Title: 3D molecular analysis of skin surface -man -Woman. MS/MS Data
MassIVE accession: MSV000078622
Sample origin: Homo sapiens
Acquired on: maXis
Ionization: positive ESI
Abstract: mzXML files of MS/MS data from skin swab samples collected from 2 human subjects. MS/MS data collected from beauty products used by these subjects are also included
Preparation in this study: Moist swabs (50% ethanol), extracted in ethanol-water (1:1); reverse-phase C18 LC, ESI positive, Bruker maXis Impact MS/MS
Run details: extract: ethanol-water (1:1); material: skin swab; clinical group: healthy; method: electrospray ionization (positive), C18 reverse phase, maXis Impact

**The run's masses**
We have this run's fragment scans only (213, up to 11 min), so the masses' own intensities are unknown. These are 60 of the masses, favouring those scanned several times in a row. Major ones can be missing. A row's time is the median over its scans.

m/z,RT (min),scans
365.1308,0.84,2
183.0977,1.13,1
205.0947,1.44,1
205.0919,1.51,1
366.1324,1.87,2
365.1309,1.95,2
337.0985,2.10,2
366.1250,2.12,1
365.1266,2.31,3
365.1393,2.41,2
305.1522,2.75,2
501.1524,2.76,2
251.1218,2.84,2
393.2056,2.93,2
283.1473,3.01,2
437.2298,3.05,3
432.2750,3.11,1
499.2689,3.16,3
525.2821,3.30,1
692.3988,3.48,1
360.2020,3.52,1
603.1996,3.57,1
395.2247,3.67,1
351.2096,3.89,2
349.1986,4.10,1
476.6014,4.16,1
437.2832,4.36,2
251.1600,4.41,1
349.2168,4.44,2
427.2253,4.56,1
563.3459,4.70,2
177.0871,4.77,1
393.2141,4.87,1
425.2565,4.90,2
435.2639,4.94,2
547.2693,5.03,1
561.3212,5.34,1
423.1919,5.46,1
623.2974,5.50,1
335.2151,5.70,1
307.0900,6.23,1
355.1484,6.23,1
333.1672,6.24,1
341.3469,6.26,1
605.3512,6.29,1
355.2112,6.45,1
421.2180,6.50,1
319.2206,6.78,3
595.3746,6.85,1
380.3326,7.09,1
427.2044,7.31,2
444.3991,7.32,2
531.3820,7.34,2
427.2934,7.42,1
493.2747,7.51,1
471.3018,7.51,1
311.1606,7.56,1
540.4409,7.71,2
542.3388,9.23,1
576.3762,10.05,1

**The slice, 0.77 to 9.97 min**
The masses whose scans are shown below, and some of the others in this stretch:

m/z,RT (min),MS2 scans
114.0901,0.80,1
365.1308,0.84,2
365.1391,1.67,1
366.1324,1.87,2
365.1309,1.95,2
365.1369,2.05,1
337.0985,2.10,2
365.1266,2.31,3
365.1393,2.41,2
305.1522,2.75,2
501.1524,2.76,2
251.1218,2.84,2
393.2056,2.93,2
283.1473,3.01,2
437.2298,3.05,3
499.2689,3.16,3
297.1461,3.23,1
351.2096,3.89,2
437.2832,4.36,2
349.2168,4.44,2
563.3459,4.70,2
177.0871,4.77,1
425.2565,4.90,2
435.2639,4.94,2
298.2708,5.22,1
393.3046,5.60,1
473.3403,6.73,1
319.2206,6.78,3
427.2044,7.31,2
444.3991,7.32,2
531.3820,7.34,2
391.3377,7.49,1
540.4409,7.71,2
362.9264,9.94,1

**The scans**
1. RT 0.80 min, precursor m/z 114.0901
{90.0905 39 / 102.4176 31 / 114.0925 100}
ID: Composition C6H12NO+; not identified further. A better scan would help confirm this.

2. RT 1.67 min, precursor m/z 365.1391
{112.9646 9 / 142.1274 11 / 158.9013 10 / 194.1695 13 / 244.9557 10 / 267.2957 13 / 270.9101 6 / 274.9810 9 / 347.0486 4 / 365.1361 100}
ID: Ion formula probably C20H22NaO5+. This ion alone may not settle the call.

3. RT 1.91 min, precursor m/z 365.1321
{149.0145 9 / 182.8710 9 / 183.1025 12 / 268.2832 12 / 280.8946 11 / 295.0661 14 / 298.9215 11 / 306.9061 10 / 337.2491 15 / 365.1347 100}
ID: Ion formula probably C20H22NaO5+. This ion alone may not settle the call.

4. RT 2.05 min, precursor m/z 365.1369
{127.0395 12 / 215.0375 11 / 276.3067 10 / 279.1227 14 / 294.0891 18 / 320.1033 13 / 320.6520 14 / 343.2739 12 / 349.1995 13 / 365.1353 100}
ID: Ion formula probably C20H22NaO5+. This ion alone may not settle the call.

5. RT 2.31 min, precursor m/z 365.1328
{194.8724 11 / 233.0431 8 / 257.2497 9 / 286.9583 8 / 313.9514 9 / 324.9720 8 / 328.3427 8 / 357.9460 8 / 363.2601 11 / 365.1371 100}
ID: Ion formula probably C20H22NaO5+. This ion alone may not settle the call.

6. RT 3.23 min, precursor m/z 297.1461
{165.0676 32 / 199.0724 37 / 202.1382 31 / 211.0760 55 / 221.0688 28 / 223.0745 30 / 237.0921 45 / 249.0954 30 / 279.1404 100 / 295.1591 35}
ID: Ion formula probably C14H21N2O5+. This spectrum alone may not be enough to confirm it. Much of the strong signal is not assigned to this ion.

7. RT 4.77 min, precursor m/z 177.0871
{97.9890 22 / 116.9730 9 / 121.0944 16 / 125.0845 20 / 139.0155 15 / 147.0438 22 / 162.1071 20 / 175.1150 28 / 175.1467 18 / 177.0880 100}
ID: Ion formula probably C9H14NaO2+. This ion alone may not settle the call. Much of the strong signal is not assigned to this ion.

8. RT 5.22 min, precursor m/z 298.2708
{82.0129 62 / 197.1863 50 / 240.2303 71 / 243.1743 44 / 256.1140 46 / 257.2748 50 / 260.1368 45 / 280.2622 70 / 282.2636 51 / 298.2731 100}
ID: Ion formula probably C18H36NO2+. A better scan would help confirm this. Much of the strong signal is not assigned to this ion.

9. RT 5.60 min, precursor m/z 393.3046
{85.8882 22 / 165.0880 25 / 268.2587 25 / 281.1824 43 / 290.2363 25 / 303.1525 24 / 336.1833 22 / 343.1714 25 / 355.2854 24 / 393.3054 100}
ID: Ion formula probably C21H42N2NaO3+. This ion alone may not settle the call.

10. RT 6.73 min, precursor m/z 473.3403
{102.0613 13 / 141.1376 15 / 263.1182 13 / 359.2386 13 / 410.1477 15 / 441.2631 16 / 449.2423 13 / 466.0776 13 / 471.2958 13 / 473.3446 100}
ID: Ion formula probably C24H50NaO7+. This ion alone may not settle the call. Much of the strong signal is not assigned to this ion.

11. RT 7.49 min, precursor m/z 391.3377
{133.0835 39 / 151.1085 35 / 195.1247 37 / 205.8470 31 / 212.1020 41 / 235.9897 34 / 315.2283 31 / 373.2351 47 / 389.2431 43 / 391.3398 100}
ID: Ion formula probably C22H47O5+. A better scan would help confirm this. Much of the strong signal is not assigned to this ion.

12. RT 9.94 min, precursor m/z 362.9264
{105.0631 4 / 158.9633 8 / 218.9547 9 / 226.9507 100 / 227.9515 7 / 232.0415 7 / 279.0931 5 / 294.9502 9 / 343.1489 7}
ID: Likely salt cluster ion. Confidence 0.80.

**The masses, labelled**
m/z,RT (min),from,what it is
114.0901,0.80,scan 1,probably C6H12NO+
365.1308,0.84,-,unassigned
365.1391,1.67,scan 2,tentatively C20H22NaO5+
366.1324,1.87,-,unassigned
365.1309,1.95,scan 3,tentatively C20H22NaO5+
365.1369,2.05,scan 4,tentatively C20H22NaO5+
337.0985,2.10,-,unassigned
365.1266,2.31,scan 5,tentatively C20H22NaO5+
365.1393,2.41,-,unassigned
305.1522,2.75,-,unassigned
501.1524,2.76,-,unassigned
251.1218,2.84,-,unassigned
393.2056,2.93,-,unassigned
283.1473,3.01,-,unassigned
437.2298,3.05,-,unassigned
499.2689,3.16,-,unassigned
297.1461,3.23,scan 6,tentatively C14H21N2O5+ (the spectrum may be mixed)
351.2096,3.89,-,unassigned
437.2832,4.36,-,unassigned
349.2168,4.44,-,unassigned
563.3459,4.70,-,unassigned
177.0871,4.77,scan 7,tentatively C9H14NaO2+ (the spectrum may be mixed)
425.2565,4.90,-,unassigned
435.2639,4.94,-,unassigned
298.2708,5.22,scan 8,tentatively C18H36NO2+ (the spectrum may be mixed)
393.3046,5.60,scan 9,tentatively C21H42N2NaO3+
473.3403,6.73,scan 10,tentatively C24H50NaO7+ (the spectrum may be mixed)
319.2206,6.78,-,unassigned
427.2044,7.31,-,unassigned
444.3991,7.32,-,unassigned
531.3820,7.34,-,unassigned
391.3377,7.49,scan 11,tentatively C22H47O5+ (the spectrum may be mixed)
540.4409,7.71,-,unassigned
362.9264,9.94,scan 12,probably a salt cluster ion